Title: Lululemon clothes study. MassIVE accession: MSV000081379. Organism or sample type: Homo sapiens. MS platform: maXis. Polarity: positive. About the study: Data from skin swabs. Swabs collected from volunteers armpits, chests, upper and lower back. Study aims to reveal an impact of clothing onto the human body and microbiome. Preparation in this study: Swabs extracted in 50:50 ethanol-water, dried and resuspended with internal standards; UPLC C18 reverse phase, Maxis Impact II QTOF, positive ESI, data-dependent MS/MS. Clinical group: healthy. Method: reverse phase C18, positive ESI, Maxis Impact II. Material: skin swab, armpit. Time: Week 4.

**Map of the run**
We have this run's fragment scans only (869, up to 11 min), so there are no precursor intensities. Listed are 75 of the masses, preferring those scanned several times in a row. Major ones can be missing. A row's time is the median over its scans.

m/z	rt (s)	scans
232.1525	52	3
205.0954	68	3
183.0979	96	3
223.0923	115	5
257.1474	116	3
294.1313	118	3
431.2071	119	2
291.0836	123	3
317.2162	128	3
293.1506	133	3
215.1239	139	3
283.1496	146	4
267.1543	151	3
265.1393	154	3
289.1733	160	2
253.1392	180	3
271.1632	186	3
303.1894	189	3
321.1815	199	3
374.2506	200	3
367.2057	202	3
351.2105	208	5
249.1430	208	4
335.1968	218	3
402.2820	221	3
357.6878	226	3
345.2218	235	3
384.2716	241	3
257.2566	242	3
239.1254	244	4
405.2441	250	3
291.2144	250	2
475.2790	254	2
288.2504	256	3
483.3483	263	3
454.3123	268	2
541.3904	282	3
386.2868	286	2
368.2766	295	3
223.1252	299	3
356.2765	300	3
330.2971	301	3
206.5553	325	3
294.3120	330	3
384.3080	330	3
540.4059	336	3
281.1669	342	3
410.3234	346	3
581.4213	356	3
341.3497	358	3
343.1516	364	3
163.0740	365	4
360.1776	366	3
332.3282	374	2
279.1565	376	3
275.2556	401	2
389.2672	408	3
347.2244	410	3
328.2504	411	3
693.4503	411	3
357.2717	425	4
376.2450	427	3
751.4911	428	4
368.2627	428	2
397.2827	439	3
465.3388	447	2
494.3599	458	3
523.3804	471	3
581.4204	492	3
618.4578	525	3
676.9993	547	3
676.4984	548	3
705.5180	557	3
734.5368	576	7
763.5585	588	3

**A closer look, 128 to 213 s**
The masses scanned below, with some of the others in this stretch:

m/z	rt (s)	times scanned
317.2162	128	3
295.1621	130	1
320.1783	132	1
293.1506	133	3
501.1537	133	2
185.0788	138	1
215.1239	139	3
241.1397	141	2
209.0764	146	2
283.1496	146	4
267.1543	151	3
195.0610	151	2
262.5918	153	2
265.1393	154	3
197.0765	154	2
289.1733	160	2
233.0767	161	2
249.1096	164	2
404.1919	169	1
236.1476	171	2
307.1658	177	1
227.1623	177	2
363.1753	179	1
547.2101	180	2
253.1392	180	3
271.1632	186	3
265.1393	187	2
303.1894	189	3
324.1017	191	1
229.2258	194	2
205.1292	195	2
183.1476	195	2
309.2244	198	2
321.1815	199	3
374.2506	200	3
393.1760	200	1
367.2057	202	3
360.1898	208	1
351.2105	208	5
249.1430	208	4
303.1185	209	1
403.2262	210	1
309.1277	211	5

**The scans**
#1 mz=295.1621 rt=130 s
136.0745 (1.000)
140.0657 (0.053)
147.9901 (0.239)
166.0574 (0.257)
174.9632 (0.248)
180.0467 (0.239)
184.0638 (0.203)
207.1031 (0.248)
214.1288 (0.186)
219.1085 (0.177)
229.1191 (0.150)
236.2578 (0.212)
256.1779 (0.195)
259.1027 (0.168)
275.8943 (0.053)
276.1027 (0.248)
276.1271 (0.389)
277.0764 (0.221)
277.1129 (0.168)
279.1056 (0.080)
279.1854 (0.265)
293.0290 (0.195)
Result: The ion is C15H23N2O4+. A better scan would help confirm this. Some main peaks are unassigned, so the spectrum may be mixed.

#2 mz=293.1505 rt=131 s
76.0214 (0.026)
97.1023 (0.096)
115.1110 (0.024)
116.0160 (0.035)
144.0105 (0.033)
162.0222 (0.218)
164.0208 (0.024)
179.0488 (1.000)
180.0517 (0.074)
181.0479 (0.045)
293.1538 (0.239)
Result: Likely S-(1-hydroxy-3-methylhexan-3-yl)-cysteinylglycine, CCCC(C)(CCO)SCC(N)C(=O)NCC(=O)O or a close isomer (C12H24N2O4S, [M+H]+).

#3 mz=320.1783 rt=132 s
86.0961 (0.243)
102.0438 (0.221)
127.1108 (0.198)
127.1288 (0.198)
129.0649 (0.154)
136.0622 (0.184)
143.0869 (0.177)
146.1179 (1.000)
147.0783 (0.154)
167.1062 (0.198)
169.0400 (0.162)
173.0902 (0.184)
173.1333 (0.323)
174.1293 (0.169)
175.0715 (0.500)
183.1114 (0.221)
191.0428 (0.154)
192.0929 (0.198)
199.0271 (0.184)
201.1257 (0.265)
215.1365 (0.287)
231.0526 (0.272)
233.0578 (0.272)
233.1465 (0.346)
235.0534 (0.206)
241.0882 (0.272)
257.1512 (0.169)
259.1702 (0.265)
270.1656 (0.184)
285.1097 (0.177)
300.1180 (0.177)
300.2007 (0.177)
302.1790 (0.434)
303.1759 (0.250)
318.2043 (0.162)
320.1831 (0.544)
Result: C13H26N3O6+; most likely C13H25N3O6 as [M+H]+. No structure assigned. A better scan would help confirm this.
Chance of each structure for C13H25N3O6 [M+H]+: COC(=O)C(CC(C)C)NC(=O)C(CO)NC(=O)C(N)CO (in silico) (14%); something else (86%)

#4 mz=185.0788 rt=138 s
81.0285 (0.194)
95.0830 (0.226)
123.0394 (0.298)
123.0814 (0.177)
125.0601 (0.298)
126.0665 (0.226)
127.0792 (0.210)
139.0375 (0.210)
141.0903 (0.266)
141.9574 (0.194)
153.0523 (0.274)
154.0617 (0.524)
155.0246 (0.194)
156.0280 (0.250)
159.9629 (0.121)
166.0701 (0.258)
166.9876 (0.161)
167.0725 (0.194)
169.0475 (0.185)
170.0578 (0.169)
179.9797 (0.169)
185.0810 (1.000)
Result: Mass differences fit CH4O to 153.0523, CO2 to 141.0903, C2H6O to 139.0375. The ion is C9H13O4+. A better scan would help confirm this.

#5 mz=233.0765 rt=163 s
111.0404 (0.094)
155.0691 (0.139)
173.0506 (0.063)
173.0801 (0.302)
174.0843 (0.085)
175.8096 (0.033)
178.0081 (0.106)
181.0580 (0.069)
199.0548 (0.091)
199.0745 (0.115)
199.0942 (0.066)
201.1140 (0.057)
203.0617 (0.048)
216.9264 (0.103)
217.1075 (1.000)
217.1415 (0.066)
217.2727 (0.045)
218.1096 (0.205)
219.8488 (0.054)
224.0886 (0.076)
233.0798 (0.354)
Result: Ion formula probably C11H14NaO4+. Another ion of the same compound would help confirm this. Some main peaks are unassigned, so the spectrum may be mixed.

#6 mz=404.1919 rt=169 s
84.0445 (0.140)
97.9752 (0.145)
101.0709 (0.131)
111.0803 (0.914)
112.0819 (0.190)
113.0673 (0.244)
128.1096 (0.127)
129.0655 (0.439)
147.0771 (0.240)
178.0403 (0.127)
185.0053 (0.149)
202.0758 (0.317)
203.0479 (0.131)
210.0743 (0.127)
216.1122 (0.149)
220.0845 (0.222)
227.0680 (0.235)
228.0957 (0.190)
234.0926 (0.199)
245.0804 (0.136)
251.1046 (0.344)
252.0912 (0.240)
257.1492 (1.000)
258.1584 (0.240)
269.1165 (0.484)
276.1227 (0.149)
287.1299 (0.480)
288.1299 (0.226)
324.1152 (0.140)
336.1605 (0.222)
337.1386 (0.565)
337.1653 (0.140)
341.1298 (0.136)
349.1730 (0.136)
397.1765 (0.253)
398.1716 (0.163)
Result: Low-mass fragments fit 101.0709 C4H9N2O+. No confident formula. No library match.

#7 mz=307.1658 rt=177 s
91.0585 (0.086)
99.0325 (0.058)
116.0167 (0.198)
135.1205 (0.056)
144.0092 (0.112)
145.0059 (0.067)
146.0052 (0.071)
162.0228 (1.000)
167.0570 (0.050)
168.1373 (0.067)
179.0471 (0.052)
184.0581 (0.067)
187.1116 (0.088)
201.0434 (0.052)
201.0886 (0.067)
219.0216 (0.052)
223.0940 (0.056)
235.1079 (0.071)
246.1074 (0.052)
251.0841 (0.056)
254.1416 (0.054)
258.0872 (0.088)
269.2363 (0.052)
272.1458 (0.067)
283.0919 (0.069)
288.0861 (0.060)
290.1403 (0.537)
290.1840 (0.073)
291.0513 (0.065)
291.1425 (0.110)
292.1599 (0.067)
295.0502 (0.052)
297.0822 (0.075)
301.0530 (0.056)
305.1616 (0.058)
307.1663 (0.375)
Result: Mass differences fit NH3 to 290.1403. Ion formula probably C13H27N2O4S+. A better scan would help confirm this.

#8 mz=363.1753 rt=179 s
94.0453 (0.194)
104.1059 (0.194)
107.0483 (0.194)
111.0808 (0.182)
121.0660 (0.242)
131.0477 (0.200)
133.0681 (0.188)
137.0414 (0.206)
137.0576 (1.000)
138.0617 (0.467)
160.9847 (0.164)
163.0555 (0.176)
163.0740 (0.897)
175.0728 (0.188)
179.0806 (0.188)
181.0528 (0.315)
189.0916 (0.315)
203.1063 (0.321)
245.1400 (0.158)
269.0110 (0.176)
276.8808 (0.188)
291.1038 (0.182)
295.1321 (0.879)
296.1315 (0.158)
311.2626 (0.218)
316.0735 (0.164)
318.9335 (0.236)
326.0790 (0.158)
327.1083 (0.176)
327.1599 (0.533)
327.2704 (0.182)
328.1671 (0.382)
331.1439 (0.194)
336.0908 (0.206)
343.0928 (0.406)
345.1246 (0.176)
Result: The ion is C20H27O6+. A better scan would help confirm this. Some main peaks are unassigned, so the spectrum may be mixed.

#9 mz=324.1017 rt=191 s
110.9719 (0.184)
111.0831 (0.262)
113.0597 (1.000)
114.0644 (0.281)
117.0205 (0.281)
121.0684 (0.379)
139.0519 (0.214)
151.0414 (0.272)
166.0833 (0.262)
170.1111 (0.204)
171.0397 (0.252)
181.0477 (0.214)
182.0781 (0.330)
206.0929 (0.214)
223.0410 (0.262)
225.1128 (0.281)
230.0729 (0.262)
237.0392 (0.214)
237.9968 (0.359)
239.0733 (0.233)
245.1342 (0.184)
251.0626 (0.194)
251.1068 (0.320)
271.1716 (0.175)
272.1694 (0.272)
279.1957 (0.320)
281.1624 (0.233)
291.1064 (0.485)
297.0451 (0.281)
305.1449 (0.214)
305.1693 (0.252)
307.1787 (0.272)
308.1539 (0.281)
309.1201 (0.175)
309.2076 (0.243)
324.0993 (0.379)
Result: Candidate ion formulas, none certain: C14H18N3O4S+, score 0.23. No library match.

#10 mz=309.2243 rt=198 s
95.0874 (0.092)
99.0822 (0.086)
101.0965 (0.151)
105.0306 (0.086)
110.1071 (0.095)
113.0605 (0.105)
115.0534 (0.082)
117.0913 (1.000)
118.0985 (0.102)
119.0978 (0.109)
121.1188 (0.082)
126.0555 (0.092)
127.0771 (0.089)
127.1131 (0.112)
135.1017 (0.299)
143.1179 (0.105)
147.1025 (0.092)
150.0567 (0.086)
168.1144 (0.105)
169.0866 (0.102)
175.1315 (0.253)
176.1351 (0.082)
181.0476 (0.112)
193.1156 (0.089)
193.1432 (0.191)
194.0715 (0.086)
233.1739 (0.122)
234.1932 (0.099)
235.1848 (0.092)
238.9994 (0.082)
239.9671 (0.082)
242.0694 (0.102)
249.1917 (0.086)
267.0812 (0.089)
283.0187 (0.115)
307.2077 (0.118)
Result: C15H33O6+; most likely C15H32O6 as [M+H]+. No structure assigned. A better scan would help confirm this.
Chance of each structure for C15H32O6 [M+H]+: PPG (5), CC(O)COC(C)COC(C)COC(C)COC(C)CO (15%); OCCCOCCCOCCCOCCCOCCCO (7%); CC(O)COCC(C)OC(C)COCC(C)OC(C)CO (6%); CC(O)COC(C)COCC(C)OCC(C)OCC(C)O (3%); something else (69%)

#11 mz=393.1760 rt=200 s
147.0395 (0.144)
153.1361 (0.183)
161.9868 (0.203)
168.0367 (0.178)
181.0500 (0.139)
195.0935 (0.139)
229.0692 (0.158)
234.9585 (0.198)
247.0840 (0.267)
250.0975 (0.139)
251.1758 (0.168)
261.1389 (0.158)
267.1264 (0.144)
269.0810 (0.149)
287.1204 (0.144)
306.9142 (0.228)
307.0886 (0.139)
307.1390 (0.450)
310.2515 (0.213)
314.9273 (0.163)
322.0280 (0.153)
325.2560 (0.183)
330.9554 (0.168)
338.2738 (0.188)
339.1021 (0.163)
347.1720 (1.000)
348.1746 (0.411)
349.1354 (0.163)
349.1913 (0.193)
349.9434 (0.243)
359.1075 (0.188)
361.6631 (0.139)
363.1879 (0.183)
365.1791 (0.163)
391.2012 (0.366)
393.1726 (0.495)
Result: Mass differences fit CO to 365.1791, CH2O2 to 347.1720. No confident formula. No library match.

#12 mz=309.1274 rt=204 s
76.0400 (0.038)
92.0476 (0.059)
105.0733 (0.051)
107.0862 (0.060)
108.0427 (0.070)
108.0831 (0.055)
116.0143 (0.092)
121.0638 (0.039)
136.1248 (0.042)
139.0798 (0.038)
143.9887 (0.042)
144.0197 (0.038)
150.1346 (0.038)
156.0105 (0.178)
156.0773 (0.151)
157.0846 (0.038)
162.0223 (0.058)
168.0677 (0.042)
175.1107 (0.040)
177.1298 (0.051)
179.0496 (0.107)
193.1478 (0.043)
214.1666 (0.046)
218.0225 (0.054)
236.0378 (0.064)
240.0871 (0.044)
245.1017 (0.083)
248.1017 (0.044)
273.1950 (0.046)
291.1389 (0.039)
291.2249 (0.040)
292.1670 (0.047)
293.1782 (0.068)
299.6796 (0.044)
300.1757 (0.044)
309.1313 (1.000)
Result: Low-mass fragments fit 107.0862 C8H11+, 76.0400 C2H6NO2+. Candidate ion formulas, none certain: C15H21N2O3S+, score 0.12. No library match.

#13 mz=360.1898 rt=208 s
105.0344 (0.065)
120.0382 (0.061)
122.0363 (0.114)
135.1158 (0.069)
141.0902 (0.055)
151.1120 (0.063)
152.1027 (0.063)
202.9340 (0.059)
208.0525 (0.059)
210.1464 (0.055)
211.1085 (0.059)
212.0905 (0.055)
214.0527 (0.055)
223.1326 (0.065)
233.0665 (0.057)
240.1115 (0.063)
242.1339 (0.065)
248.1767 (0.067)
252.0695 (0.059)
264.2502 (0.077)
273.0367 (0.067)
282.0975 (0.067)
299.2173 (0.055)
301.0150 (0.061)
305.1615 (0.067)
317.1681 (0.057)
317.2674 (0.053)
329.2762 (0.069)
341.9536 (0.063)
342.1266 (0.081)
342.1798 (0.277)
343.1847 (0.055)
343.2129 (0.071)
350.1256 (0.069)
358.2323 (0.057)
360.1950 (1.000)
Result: Mass differences fit H2O to 342.1798. Candidate ion formulas, none certain: C19H26N3O4+, score 0.33. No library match.

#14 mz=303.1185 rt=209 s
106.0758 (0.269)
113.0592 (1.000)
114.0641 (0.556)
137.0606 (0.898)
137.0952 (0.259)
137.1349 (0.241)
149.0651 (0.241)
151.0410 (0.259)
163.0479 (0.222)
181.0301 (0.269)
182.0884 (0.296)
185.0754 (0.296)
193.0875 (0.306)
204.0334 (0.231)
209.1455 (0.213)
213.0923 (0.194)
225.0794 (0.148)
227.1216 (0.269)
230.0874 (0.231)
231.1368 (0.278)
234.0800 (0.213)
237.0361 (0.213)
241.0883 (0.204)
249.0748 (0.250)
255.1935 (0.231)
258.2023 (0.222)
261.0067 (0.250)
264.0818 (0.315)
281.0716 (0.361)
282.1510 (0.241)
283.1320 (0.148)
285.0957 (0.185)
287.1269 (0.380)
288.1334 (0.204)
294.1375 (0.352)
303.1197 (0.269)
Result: Ion formula probably C17H19O5+. A better scan would help confirm this. Some main peaks are unassigned, so the spectrum may be mixed.

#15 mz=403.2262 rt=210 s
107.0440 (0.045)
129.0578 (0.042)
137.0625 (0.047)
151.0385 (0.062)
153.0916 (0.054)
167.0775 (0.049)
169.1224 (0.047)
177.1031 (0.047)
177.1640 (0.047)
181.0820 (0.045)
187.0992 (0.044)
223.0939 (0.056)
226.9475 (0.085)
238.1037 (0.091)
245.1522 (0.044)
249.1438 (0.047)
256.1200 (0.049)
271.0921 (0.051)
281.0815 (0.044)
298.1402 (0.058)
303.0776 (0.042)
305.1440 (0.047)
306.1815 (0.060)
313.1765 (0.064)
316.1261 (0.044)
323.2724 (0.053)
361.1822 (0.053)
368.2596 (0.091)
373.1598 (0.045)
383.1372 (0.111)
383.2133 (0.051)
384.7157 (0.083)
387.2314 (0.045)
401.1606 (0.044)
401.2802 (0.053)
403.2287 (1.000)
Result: Mass differences fit C3H6 to 361.1822. Ion formula probably C18H36NaO8+. Another ion of the same compound would help confirm this.

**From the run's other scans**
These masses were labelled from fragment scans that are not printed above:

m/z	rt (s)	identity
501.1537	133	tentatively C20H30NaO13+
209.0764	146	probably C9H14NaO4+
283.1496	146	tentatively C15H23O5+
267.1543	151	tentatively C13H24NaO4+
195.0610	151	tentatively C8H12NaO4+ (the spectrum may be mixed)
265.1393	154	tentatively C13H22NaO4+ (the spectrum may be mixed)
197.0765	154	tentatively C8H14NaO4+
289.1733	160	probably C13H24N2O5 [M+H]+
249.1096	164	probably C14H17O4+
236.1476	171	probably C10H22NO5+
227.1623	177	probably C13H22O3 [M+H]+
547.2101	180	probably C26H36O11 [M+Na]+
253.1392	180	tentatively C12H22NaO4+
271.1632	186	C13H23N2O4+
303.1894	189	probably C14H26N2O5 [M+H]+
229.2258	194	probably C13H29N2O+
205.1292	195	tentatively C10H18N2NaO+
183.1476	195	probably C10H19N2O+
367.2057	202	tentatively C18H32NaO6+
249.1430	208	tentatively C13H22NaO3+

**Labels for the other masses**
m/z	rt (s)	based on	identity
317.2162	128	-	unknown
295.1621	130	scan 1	probably C15H23N2O4+ (the spectrum may be mixed)
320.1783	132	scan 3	probably C13H25N3O6 [M+H]+
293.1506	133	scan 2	likely S-(1-hydroxy-3-methylhexan-3-yl)-cysteinylglycine or an isomer, C12H24N2O4S [M+H]+
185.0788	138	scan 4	probably C9H13O4+
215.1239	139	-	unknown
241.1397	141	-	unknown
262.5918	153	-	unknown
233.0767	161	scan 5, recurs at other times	tentatively C11H14NaO4+ (the spectrum may be mixed) (perhaps background, or a peak's tail)
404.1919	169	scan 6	unknown
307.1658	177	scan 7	tentatively C13H27N2O4S+
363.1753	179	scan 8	probably C20H27O6+ (the spectrum may be mixed)
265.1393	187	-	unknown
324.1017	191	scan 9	unknown
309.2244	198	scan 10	probably C15H32O6 [M+H]+
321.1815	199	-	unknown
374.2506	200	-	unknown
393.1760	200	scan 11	unknown
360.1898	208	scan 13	unknown
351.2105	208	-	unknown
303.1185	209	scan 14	tentatively C17H19O5+ (the spectrum may be mixed)
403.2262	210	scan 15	tentatively C18H36NaO8+
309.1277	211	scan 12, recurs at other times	unknown (perhaps background, or a peak's tail)